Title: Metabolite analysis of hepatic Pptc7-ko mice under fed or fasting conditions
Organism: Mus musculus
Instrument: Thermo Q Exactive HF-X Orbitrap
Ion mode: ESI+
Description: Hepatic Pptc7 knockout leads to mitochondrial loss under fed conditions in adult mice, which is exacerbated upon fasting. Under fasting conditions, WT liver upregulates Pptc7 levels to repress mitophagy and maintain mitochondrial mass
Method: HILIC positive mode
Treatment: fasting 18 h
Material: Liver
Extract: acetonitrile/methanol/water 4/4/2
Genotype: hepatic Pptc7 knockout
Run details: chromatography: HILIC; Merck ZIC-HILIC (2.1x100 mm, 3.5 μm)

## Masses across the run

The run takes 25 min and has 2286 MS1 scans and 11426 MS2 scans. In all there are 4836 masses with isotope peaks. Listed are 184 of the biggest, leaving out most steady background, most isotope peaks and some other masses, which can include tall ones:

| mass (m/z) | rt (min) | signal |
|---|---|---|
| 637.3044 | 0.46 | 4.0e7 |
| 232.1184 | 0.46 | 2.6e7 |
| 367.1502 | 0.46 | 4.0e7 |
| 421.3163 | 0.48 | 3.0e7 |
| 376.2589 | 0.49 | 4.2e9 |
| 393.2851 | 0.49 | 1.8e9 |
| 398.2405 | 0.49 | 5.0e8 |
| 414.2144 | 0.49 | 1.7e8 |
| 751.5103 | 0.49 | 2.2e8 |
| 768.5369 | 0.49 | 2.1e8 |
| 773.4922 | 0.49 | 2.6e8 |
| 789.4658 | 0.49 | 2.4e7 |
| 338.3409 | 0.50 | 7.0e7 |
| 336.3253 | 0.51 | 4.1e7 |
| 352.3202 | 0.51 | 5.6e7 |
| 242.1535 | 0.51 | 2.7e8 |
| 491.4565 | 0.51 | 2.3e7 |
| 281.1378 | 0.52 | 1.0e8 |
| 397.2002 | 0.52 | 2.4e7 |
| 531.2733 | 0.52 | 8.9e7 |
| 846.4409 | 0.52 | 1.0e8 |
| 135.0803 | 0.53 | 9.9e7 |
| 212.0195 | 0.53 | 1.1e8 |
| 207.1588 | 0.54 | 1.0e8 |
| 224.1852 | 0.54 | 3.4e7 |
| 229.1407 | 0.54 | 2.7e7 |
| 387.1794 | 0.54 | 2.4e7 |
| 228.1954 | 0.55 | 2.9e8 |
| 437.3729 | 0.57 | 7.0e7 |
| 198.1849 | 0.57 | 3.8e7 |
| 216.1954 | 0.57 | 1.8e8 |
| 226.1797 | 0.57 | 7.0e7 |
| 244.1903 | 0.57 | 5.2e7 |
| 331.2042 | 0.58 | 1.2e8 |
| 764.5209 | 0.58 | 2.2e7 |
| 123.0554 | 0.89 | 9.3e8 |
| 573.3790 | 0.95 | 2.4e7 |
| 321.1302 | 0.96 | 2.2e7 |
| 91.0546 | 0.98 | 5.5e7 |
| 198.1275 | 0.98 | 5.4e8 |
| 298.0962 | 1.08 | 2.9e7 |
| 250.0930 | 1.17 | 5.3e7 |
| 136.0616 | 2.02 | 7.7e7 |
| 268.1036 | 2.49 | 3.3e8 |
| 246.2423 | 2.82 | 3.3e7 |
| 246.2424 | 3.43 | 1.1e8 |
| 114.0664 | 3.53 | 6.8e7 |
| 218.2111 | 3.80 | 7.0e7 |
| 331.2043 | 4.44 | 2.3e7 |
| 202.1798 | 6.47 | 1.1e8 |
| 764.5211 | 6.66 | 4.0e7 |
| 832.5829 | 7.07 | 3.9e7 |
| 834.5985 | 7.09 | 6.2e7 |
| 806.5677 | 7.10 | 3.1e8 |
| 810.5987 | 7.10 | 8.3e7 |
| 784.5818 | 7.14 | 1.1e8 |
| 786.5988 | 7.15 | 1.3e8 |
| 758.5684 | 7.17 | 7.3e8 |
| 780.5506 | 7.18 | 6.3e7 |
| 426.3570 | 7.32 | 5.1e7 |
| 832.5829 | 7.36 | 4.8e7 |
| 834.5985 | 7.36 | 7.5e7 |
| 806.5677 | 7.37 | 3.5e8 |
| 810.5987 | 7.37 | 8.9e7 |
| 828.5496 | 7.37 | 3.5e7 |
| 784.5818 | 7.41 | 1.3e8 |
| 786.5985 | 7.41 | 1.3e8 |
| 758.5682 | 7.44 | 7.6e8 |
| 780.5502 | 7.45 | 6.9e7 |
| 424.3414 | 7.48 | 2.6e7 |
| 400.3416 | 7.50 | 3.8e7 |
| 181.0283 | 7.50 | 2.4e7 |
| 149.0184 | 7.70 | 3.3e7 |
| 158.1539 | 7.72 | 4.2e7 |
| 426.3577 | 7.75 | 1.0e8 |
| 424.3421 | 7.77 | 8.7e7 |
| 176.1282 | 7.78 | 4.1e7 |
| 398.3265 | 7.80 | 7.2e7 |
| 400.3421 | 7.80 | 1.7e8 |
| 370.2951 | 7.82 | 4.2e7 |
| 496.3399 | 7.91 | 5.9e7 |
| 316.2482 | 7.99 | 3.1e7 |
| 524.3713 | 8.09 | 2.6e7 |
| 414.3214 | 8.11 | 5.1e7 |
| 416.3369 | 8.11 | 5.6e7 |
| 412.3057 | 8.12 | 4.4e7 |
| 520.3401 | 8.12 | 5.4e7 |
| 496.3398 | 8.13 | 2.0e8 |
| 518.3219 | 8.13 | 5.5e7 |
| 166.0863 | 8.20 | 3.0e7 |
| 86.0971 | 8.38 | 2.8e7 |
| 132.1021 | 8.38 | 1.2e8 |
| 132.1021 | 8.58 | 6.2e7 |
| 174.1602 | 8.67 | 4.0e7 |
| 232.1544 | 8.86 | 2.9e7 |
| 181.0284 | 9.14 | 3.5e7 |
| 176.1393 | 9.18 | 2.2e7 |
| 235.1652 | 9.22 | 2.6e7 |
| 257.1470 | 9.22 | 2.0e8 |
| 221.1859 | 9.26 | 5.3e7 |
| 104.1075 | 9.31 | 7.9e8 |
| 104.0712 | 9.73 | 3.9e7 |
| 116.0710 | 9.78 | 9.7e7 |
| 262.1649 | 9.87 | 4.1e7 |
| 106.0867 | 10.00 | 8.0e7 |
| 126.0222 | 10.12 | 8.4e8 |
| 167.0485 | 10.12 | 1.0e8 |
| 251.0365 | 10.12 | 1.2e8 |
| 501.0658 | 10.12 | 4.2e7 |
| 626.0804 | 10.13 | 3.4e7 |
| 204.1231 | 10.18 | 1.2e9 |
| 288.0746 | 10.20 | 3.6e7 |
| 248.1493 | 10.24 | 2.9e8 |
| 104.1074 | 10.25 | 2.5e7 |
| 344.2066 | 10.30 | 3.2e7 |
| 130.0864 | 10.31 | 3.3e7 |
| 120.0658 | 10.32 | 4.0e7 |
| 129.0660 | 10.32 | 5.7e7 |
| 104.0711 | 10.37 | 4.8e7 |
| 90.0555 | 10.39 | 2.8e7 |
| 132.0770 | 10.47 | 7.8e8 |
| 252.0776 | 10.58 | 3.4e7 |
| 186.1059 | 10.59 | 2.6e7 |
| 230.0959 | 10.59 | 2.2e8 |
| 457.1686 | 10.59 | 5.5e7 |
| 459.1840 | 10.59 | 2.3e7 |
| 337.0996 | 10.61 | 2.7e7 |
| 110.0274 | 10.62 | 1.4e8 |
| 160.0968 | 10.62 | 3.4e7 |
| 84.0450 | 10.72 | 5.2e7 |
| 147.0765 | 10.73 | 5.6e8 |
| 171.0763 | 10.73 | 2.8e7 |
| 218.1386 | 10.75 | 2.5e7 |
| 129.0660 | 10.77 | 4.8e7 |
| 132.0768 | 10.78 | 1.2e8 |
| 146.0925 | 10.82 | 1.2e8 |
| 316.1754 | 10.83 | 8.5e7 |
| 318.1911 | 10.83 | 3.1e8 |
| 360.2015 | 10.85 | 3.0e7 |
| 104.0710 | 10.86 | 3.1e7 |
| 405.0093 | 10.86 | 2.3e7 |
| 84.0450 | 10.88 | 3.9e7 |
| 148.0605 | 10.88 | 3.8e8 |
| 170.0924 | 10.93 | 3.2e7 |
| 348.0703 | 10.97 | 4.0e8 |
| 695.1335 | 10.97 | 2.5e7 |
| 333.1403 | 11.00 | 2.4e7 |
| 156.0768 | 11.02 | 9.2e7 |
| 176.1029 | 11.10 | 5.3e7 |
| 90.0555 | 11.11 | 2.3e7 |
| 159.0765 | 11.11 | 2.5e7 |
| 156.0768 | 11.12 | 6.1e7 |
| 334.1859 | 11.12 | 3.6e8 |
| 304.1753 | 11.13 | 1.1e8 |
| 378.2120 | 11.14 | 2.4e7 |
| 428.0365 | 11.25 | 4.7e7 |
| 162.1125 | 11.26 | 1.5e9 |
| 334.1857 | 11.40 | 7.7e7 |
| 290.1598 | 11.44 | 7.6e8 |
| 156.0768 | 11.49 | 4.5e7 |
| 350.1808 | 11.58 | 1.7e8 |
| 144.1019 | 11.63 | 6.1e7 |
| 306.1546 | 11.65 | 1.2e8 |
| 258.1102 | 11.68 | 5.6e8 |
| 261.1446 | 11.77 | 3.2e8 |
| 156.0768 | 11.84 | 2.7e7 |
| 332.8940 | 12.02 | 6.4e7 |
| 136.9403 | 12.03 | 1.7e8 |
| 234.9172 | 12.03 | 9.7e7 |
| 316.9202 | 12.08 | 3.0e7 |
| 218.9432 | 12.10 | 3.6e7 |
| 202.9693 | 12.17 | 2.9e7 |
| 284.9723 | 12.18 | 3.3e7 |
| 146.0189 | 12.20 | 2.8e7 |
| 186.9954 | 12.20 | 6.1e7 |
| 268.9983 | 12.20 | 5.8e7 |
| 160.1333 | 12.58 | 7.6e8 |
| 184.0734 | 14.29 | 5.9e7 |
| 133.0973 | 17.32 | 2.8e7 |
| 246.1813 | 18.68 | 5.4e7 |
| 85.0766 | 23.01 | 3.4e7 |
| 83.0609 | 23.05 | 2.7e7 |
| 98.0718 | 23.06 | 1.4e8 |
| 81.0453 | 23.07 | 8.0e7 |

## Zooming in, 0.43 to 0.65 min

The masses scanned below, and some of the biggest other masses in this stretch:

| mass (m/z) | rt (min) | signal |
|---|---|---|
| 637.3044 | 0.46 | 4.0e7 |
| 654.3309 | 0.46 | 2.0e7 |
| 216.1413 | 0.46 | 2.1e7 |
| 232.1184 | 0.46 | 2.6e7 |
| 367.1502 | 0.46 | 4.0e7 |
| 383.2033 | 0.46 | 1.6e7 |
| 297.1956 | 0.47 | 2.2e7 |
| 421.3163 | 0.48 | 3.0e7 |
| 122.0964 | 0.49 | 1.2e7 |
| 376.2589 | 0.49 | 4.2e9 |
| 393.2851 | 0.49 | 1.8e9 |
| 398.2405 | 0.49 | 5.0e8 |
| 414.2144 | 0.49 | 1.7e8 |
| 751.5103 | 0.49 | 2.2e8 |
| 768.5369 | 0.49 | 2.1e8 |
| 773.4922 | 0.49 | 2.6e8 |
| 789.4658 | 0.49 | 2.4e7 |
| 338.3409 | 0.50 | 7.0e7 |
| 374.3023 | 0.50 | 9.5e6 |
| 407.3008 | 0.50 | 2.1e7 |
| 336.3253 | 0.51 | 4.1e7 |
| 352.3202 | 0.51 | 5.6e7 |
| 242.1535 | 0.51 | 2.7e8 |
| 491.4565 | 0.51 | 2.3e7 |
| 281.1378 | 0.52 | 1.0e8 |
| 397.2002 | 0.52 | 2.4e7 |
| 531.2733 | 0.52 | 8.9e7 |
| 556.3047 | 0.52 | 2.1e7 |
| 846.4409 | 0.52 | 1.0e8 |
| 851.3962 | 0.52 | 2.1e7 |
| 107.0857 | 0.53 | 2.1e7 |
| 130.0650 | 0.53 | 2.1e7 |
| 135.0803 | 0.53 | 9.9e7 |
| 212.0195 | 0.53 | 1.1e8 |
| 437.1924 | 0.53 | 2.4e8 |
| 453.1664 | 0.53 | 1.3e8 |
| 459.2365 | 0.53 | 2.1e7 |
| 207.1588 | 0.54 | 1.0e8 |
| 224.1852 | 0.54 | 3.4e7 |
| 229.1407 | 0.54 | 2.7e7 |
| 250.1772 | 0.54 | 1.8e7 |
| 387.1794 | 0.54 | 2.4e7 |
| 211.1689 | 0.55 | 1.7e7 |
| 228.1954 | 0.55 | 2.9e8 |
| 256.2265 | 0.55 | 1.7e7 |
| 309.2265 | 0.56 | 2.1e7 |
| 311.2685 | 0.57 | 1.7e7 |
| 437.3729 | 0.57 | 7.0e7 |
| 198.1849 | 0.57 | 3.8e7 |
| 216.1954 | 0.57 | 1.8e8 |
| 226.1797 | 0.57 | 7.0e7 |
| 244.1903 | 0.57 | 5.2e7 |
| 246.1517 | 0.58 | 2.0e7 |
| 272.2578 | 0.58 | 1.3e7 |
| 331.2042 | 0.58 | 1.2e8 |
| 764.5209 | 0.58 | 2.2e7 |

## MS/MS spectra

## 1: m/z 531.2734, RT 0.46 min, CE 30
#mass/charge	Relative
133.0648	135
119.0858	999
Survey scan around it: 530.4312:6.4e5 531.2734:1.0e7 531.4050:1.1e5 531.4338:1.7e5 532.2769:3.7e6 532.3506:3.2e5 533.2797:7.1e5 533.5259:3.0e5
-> Formula candidates: C33H39O6+, score 0.76; C25H43N2O8S+, score 0.13; C26H44O9P+, score 0.08. Top candidate: [M+H]+ of C33H38O6. Under C33H39O6+: fragments: 133.0648 C9H9O+, 119.0858 C9H11+. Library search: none.

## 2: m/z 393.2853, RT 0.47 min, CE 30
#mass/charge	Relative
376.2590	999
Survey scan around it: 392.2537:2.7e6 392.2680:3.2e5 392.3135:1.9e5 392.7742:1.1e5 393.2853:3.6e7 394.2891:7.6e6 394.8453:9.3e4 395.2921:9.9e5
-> Ion formula probably C21H37N4O3+. Estimated probability 0.68.
Possible structures for C21H33N3O3 [M+NH4]+ (probability): CC(C)(C)C(=O)Nc1cc(NC(=O)C(C)(C)C)cc(NC(=O)C(C)(C)C)c1 50%; not listed 50%
Annotated peaks: 376.2590 C21H34N3O3+

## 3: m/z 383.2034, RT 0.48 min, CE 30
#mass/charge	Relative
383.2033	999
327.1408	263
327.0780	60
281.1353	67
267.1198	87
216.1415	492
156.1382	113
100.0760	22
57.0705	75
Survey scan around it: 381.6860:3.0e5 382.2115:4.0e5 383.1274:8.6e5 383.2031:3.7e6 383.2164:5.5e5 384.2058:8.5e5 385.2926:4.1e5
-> Ion formula probably C18H32NaO7+.

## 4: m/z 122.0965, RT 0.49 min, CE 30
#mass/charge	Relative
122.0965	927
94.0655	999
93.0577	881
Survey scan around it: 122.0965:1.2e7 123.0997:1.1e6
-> Likely formula C8H11N ([M+H]+, ion C8H12N+). Estimated probability 0.89. Class: Pyridines and derivatives. This scan alone may not settle the call.
Possible structures for C8H11N [M+H]+ (probability): N-ethylaniline, CCNc1ccccc1 35%; Propylpyridine, CCCc1ccccn1 17%; 5-Ethyl-2-methylpyridine, CCc1ccc(C)nc1 16%; not listed 32%
Annotated peaks: 122.0965 precursor; 94.0655 C6H8N+; 93.0577 C6H7N+•

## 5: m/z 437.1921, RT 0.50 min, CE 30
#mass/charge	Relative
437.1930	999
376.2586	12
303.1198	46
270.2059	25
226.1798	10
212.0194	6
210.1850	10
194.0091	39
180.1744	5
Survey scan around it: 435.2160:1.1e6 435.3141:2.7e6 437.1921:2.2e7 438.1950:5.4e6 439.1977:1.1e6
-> The ion is C24H30NaO6+. This scan alone may not settle the call.

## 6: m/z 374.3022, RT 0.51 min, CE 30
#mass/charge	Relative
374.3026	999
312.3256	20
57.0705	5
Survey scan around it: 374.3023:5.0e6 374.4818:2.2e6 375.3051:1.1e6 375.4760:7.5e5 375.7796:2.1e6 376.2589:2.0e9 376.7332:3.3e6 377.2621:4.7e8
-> The ion is C22H41NNaO2+. This ion alone may not settle the call.

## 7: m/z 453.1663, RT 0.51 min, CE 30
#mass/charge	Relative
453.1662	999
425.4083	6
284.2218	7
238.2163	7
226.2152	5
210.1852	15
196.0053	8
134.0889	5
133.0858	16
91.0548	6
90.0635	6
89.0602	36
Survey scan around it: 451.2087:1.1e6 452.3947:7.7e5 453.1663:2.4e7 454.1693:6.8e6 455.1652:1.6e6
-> Elutes with scan 5, and the two masses fit one molecule, C24H30O6, as [M+Na]+ there and [M+K]+ here. That would make the ion C24H30KO6+.

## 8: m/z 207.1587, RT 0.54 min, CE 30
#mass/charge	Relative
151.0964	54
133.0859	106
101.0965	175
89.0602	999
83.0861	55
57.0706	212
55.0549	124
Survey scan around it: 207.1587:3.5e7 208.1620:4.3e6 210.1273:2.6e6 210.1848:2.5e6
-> The ion is C10H23O4+. Estimated probability 1.00.
Annotated peaks: 151.0964 C6H15O4+; 133.0859 C6H13O3+; 101.0965 C6H13O+; 89.0602 C4H9O2+; 83.0861 C6H11+; 57.0706 C4H9+; 55.0549 C4H7+

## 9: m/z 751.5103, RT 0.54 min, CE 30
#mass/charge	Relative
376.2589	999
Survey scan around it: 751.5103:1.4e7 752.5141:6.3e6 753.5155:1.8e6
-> Elutes with scan 2, and the two masses fit one molecule, C21H33N3O3, as [M+NH4]+ there and [2M+H]+ here. So this ion is probably C42H67N6O6+.

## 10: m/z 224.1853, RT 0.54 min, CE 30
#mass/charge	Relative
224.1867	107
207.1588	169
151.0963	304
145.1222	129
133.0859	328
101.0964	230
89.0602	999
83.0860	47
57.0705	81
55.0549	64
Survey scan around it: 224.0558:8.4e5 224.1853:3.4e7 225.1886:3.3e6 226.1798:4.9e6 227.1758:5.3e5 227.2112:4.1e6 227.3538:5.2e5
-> Appears at about the same time as scan 8, and the two masses fit one molecule, C10H22O4, as [M+H]+ there and [M+NH4]+ here. Best structure, with high confidence: Triethylene glycol monobutyl ether, CCCCOCCOCCOCCO (C10H22O4, [M+NH4]+). Estimated probability 0.99.
Possible structures for C10H22O4 [M+NH4]+ (probability): Triethylene glycol monobutyl ether, CCCCOCCOCCOCCO 99%; not listed 1%
Annotated peaks: 224.1867 precursor; 207.1588 C10H23O4+; 151.0963 C6H15O4+; 145.1222 C8H17O2+; 101.0964 C6H13O+; 89.0602 C4H9O2+; 83.0860 C6H11+; 57.0705 C4H9+; 55.0549 C4H7+

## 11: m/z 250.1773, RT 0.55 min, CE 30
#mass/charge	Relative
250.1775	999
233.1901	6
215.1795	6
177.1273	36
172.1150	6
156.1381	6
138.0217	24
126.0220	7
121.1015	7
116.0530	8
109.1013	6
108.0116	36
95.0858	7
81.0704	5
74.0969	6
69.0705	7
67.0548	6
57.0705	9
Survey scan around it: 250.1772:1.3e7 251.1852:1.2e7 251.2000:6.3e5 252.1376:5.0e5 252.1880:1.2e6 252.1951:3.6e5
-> The ion is C13H25NNaO2+. This ion alone may not settle the call. Estimated probability 0.98.
Annotated peaks: 250.1775 precursor; 177.1273 C12H17O+; 156.1381 C9H18NO+; 121.1015 C9H13+; 109.1013 C8H13+; 95.0858 C7H11+; 81.0704 C6H9+; 74.0969 C4H12N+; 69.0705 C5H9+; 67.0548 C5H7+; 57.0705 C4H9+

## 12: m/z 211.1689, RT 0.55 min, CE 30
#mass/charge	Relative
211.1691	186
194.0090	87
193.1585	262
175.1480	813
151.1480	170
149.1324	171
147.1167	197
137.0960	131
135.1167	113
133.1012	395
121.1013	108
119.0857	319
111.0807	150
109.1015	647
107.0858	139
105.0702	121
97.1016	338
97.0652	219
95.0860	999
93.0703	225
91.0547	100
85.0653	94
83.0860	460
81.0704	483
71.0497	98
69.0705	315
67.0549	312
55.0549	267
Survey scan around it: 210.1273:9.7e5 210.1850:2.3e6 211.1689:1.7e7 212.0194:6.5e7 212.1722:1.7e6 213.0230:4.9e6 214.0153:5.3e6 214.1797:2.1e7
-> The ion is C13H23O2+. Estimated probability 1.00.
Annotated peaks: 211.1691 precursor; 193.1585 C13H21O+; 175.1480 C13H19+; 151.1480 C11H19+; 149.1324 C11H17+; 147.1167 C11H15+; 137.0960 C9H13O+; 135.1167 C10H15+; 133.1012 C10H13+; 121.1013 C9H13+; 111.0807 C7H11O+; 109.1015 C8H13+; 107.0858 C8H11+; 105.0702 C8H9+; 97.1016 C7H13+; 97.0652 C6H9O+; 95.0860 C7H11+; 93.0703 C7H9+; 91.0547 C7H7+; 85.0653 C5H9O+; 83.0860 C6H11+; 81.0704 C6H9+; 71.0497 C4H7O+; 69.0705 C5H9+; 67.0549 C5H7+; 55.0549 C4H7+

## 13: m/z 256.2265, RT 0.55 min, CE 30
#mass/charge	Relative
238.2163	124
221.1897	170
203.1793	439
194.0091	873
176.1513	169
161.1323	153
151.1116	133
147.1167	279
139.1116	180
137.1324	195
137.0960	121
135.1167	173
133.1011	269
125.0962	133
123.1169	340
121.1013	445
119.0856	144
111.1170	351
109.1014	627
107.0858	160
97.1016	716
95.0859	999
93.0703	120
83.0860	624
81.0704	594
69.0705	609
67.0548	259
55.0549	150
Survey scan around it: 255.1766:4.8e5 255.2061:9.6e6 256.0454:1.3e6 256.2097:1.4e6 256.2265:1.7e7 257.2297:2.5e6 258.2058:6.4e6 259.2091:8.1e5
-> The ion is C15H30NO2+. Estimated probability 0.99.
Annotated peaks: 238.2163 C15H28NO+; 221.1897 C15H25O+; 203.1793 C15H23+; 161.1323 C12H17+; 139.1116 C9H15O+; 137.1324 C10H17+; 137.0960 C9H13O+; 135.1167 C10H15+; 133.1011 C10H13+; 125.0962 C8H13O+; 123.1169 C9H15+; 121.1013 C9H13+; 119.0856 C9H11+; 111.1170 C8H15+; 109.1014 C8H13+; 107.0858 C8H11+; 97.1016 C7H13+; 95.0859 C7H11+; 93.0703 C7H9+; 83.0860 C6H11+; 81.0704 C6H9+; 69.0705 C5H9+; 67.0548 C5H7+; 55.0549 C4H7+

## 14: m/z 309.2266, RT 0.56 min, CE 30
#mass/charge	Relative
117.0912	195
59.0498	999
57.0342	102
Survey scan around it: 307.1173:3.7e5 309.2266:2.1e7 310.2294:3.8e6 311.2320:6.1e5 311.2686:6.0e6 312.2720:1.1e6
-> Likely formula C15H32O6 ([M+H]+, ion C15H33O6+). Estimated probability 1.00.
Possible structures for C15H32O6 [M+H]+ (probability): PPG (5), CC(O)COC(C)COC(C)COC(C)COC(C)CO 28%; CC(O)COCC(C)OC(C)COCC(C)OC(C)CO 8%; CC(O)COC(C)COCC(C)OCC(C)OCC(C)O 4%; OCCCOCCCOCCCOCCCOCCCO 3%; not listed 57%
Annotated peaks: 117.0912 C6H13O2+; 59.0498 C3H7O+; 57.0342 C3H5O+

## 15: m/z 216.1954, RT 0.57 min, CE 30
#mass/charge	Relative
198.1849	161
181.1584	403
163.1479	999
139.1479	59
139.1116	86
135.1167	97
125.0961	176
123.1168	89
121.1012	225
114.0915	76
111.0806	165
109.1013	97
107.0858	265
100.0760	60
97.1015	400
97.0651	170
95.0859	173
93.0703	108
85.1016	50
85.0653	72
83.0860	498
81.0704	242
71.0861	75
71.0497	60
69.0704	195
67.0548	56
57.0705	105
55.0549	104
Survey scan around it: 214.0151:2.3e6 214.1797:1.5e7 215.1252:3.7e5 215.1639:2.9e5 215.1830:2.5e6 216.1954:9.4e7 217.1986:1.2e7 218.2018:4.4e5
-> The ion is C12H26NO2+. Estimated probability 1.00. Class: Fatty Acyls.
Annotated peaks: 198.1849 C12H24NO+; 181.1584 C12H21O+; 163.1479 C12H19+; 139.1479 C10H19+; 139.1116 C9H15O+; 135.1167 C10H15+; 123.1168 C9H15+; 121.1012 C9H13+; 114.0915 C6H12NO+; 111.0806 C7H11O+; 109.1013 C8H13+; 107.0858 C8H11+; 100.0760 C5H10NO+; 97.1015 C7H13+; 97.0651 C6H9O+; 95.0859 C7H11+; 93.0703 C7H9+; 85.1016 C6H13+; 85.0653 C5H9O+; 83.0860 C6H11+; 81.0704 C6H9+; 71.0861 C5H11+; 71.0497 C4H7O+; 69.0704 C5H9+; 67.0548 C5H7+; 57.0705 C4H9+; 55.0549 C4H7+

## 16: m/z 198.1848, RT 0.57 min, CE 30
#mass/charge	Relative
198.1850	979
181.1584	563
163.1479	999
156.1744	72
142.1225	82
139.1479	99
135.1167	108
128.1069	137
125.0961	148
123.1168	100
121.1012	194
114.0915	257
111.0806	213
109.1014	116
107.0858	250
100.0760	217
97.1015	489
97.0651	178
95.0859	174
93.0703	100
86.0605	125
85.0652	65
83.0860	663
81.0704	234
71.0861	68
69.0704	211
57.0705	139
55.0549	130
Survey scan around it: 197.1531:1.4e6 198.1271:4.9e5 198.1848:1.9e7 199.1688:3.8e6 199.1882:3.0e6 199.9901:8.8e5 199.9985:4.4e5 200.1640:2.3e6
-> Comes out with scan 15, which has this ion among its fragments, so it may be a piece formed before the scan. From this scan alone: The ion is C12H24NO+. Estimated probability 1.00.
Annotated peaks: 198.1850 precursor; 181.1584 C12H21O+; 163.1479 C12H19+; 156.1744 C10H22N+; 142.1225 C8H16NO+; 139.1479 C10H19+; 135.1167 C10H15+; 128.1069 C7H14NO+; 125.0961 C8H13O+; 123.1168 C9H15+; 121.1012 C9H13+; 114.0915 C6H12NO+; 111.0806 C7H11O+; 109.1014 C8H13+; 107.0858 C8H11+; 100.0760 C5H10NO+; 97.1015 C7H13+; 97.0651 C6H9O+; 95.0859 C7H11+; 93.0703 C7H9+; 86.0605 C4H8NO+; 85.0652 C5H9O+; 83.0860 C6H11+; 81.0704 C6H9+; 71.0861 C5H11+; 69.0704 C5H9+; 57.0705 C4H9+; 55.0549 C4H7+

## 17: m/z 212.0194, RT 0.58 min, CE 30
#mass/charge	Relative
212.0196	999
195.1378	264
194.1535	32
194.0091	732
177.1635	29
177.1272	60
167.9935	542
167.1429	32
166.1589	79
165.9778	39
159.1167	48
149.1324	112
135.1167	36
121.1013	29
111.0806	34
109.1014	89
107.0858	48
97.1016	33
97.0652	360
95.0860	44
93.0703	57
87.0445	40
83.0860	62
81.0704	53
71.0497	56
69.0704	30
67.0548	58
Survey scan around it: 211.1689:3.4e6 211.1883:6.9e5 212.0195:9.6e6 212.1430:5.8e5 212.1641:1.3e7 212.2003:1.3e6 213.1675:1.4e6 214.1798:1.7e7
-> Tentatively 2-(1,3-benzothiazol-2-ylsulfanyl)ethanol, OCCSc1nc2ccccc2s1 (C9H9NOS2, [M+H]+). Estimated probability 0.56. The spectrum may be mixed.
Possible structures for C9H9NOS2 [M+H]+ (probability): 2-(1,3-benzothiazol-2-ylsulfanyl)ethanol, OCCSc1nc2ccccc2s1 56%; 1-(1,3-benzothiazol-2-ylsulfanyl)ethanol, CC(O)Sc1nc2ccccc2s1 4%; not listed 40%
Annotated peaks: 212.0196 precursor; 194.0091 C9H8NS2+; 167.9935 C7H6NS2+; 165.9778 C7H4NS2+; 93.0703 C7H9+; 81.0704 C6H9+; 71.0497 C4H7O+; 67.0548 C5H7+

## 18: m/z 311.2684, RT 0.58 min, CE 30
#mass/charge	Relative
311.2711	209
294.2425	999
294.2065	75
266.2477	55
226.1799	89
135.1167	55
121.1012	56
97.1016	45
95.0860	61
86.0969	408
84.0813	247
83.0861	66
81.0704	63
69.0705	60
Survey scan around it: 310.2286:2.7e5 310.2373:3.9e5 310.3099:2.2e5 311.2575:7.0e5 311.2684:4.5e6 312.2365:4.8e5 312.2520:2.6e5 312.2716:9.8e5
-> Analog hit: 3-hydroxylauroyl cadaverine | CCCCCCCCCC(O)CC(=O)NCCCCCN | [M+H-H2O]+ | delta +27.9949 | +CO. Ion formula C18H35N2O2+. Treat the relationship as a lead only.
Annotated peaks: 311.2711 precursor; 294.2425 C18H32NO2+; 266.2477 C17H32NO+; 226.1799 C13H24NO2+; 121.1012 C9H13+; 97.1016 C7H13+; 95.0860 C7H11+; 86.0969 C5H12N+; 84.0813 C5H10N+; 83.0861 C6H11+; 81.0704 C6H9+; 69.0705 C5H9+

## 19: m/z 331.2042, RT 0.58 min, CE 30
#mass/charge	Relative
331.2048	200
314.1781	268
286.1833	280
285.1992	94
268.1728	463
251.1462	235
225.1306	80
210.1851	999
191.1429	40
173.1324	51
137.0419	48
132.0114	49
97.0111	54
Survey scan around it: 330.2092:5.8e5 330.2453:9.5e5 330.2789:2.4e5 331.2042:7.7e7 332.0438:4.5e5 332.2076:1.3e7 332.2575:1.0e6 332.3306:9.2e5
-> The ion is C16H31N2O3S+. Estimated probability 0.96.
Annotated peaks: 331.2048 precursor; 314.1781 C16H28NO3S+; 286.1833 C15H28NO2S+; 285.1992 C15H29N2OS+; 268.1728 C15H26NOS+; 251.1462 C15H23OS+; 225.1306 C13H21OS+; 210.1851 C13H24NO+; 191.1429 C13H19O+; 173.1324 C13H17+; 137.0419 C8H9S+; 132.0114 C4H6NO2S+; 97.0111 C5H5S+

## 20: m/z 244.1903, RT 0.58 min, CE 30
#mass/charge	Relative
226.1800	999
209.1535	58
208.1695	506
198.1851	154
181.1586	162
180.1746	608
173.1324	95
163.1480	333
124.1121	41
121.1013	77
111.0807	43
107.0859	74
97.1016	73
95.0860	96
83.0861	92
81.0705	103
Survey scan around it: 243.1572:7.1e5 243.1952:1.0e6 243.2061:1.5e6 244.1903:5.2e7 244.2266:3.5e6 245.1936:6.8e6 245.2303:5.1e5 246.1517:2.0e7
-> Likely formula C13H25NO3 ([M+H]+, ion C13H26NO3+). Estimated probability 0.98.
Possible structures for C13H25NO3 [M+H]+ (probability): 13-amino-13-oxotridecanoic acid, NC(=O)CCCCCCCCCCCC(=O)O (in silico) 21%; not listed 79%
Annotated peaks: 226.1800 C13H24NO2+; 209.1535 C13H21O2+; 208.1695 C13H22NO+; 198.1851 C12H24NO+; 181.1586 C12H21O+; 180.1746 C12H22N+; 173.1324 C13H17+; 163.1480 C12H19+; 124.1121 C8H14N+; 121.1013 C9H13+; 111.0807 C7H11O+; 107.0859 C8H11+; 97.1016 C7H13+; 95.0860 C7H11+; 83.0861 C6H11+; 81.0705 C6H9+

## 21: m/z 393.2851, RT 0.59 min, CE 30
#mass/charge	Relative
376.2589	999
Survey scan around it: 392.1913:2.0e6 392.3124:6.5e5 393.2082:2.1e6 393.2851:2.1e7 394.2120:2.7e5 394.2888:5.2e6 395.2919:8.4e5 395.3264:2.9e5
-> Ion formula probably C21H37N4O3+. Estimated probability 0.63.
Possible structures for C21H33N3O3 [M+NH4]+ (probability): CC(C)(C)C(=O)Nc1cc(NC(=O)C(C)(C)C)cc(NC(=O)C(C)(C)C)c1 45%; not listed 55%
Annotated peaks: 376.2589 C21H34N3O3+

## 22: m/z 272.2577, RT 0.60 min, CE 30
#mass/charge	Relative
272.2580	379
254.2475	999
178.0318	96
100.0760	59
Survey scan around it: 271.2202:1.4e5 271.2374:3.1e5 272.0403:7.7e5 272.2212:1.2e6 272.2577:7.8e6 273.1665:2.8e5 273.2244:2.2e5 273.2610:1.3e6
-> Likely formula C16H33NO2 ([M+H]+, ion C16H34NO2+). Estimated probability 0.79.
Possible structures for C16H33NO2 [M+H]+ (probability): CCCCCCCCCCCCN1CCOC(O)C1 (in silico) 11%; not listed 89%
Annotated peaks: 272.2580 precursor; 254.2475 C16H32NO+; 100.0760 C5H10NO+

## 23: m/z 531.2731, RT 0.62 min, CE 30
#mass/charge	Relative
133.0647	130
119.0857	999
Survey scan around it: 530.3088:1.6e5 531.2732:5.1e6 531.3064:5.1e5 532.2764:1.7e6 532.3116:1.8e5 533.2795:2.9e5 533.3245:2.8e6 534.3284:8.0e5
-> Formula candidates: C33H39O6+, score 0.68; C26H44O9P+, score 0.16; C25H43N2O8S+, score 0.12. Top candidate: [M+H]+ of C33H38O6. Under C33H39O6+: fragment formulas: 133.0647 C9H9O+, 119.0857 C9H11+. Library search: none.

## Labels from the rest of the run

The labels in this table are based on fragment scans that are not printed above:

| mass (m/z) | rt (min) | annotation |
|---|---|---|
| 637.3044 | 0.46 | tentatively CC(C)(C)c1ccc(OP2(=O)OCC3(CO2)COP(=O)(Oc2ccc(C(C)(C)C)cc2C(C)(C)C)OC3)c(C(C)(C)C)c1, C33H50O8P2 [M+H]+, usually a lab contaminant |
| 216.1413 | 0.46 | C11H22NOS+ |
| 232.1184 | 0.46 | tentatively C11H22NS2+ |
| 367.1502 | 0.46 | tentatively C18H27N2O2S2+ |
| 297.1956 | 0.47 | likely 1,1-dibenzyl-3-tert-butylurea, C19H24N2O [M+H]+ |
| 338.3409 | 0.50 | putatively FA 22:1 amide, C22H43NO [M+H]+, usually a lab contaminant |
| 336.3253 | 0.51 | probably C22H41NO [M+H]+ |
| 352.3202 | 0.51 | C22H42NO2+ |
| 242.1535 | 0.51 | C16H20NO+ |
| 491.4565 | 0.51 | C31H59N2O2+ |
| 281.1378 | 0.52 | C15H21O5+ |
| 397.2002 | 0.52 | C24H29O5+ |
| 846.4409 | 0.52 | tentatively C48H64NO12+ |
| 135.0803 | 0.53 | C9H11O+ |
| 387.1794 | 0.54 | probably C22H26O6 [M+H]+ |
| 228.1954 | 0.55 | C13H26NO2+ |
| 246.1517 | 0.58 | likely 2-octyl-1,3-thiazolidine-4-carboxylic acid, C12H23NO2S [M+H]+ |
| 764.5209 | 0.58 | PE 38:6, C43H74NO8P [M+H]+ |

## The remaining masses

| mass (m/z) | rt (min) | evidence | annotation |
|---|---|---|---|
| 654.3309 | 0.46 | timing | probably [M+NH4]+ of the molecule that gives 637.3044 (C33H50O8P2), usually a lab contaminant |
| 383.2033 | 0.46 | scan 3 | tentatively C18H32NaO7+ |
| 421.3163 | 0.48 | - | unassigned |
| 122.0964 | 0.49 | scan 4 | probably C8H11N [M+H]+ |
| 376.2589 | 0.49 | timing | probably [M+H]+ of the molecule that gives 393.2851 (tentatively C21H33N3O3) |
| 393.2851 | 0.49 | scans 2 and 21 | tentatively C21H37N4O3+, which with 376.2589, 398.2405, 414.2144, 751.5103, 773.4922, 768.5369 and 789.4658 fits [M+NH4]+ of C21H33N3O3 |
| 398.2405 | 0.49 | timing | probably [M+Na]+ of the molecule that gives 393.2851 (tentatively C21H33N3O3) |
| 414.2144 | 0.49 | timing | probably [M+K]+ of the molecule that gives 393.2851 (tentatively C21H33N3O3) |
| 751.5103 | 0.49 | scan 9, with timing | probably [2M+H]+ of the molecule that gives 393.2851 (tentatively C21H33N3O3) |
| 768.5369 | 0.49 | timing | probably [2M+NH4]+ of the molecule that gives 393.2851 (tentatively C21H33N3O3) |
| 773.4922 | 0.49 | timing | probably [2M+Na]+ of the molecule that gives 393.2851 (tentatively C21H33N3O3) |
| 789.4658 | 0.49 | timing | probably [2M+K]+ of the molecule that gives 393.2851 (tentatively C21H33N3O3) |
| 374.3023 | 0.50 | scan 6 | probably C22H41NNaO2+ |
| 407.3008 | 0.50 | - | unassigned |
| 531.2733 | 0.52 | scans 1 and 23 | unassigned |
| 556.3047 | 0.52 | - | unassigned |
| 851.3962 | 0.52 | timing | probably [2M+Na]+ of the molecule that gives 437.1924 (C24H30O6) |
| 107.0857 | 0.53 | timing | probably an in-source fragment of the molecule that gives 256.2265 (C15H30NO2+) |
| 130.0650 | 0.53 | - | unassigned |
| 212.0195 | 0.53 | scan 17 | tentatively 2-(1,3-benzothiazol-2-ylsulfanyl)ethanol, C9H9NOS2 [M+H]+ (the spectrum may be mixed), usually a lab contaminant |
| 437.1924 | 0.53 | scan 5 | probably C24H30NaO6+, which with 453.1664 and 851.3962 fits [M+Na]+ of C24H30O6 |
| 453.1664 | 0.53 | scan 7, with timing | probably [M+K]+ of the molecule that gives 437.1924 (C24H30O6) |
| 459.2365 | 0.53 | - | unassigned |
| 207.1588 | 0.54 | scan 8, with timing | probably [M+H]+ of the molecule that gives 224.1852 (Triethylene glycol monobutyl ether), usually a lab contaminant |
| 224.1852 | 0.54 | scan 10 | Triethylene glycol monobutyl ether, C10H22O4 [M+NH4]+, usually a lab contaminant |
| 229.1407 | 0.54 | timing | probably [M+Na]+ of the molecule that gives 224.1852 (Triethylene glycol monobutyl ether), usually a lab contaminant |
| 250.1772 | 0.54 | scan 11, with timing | probably [M+Na]+ of the molecule that gives 228.1954 (C13H25NO2) |
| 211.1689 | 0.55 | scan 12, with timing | probably [M+H-NH3]+ of the molecule that gives 228.1954 (C13H25NO2) |
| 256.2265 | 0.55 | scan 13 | C15H30NO2+ |
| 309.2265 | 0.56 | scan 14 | probably C15H32O6 [M+H]+ |
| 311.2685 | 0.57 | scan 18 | C18H35N2O2+ |
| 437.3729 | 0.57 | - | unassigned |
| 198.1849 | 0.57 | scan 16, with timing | C12H24NO+, probably an in-source fragment of the molecule that gives 244.1903 (C13H25NO3) |
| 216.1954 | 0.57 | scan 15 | C12H26NO2+ |
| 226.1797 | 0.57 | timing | probably [M+H-H2O]+ of the molecule that gives 244.1903 (C13H25NO3) |
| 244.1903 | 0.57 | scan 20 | probably C13H25NO3 [M+H]+ |
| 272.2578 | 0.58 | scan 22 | probably C16H33NO2 [M+H]+ |
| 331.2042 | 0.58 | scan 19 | C16H31N2O3S+ |

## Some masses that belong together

- At 0.46 min, 2 masses probably come from one molecule, tentatively CC(C)(C)c1ccc(OP2(=O)OCC3(CO2)COP(=O)(Oc2ccc(C(C)(C)C)cc2C(C)(C)C)OC3)c(C(C)(C)C)c1 (C33H50O8P2), usually a lab contaminant: 637.3044 [M+H]+ and 654.3309 [M+NH4]+.
- At 0.49 min, 8 masses probably come from one molecule, C21H33N3O3: 393.2851 [M+NH4]+, 376.2589 [M+H]+, 398.2405 [M+Na]+, 414.2144 [M+K]+, 751.5103 [2M+H]+, 773.4922 [2M+Na]+, 768.5369 [2M+NH4]+ and 789.4658 [2M+K]+.
- At 0.53 min, 3 masses probably come from one molecule, C24H30O6: 437.1924 [M+Na]+, 453.1664 [M+K]+ and 851.3962 [2M+Na]+.
- At 0.54 min, 3 masses probably come from one molecule, Triethylene glycol monobutyl ether (C10H22O4), usually a lab contaminant: 224.1852 [M+NH4]+, 207.1588 [M+H]+ and 229.1407 [M+Na]+.
- At 0.55 min, 3 masses probably come from one molecule, C13H25NO2: 228.1954 [M+H]+, 250.1772 [M+Na]+ and 211.1689 [M+H-NH3]+.
- At 0.57 min, 3 masses probably come from one molecule, C13H25NO3: 244.1903 [M+H]+, 226.1797 [M+H-H2O]+ and 198.1849 fragment.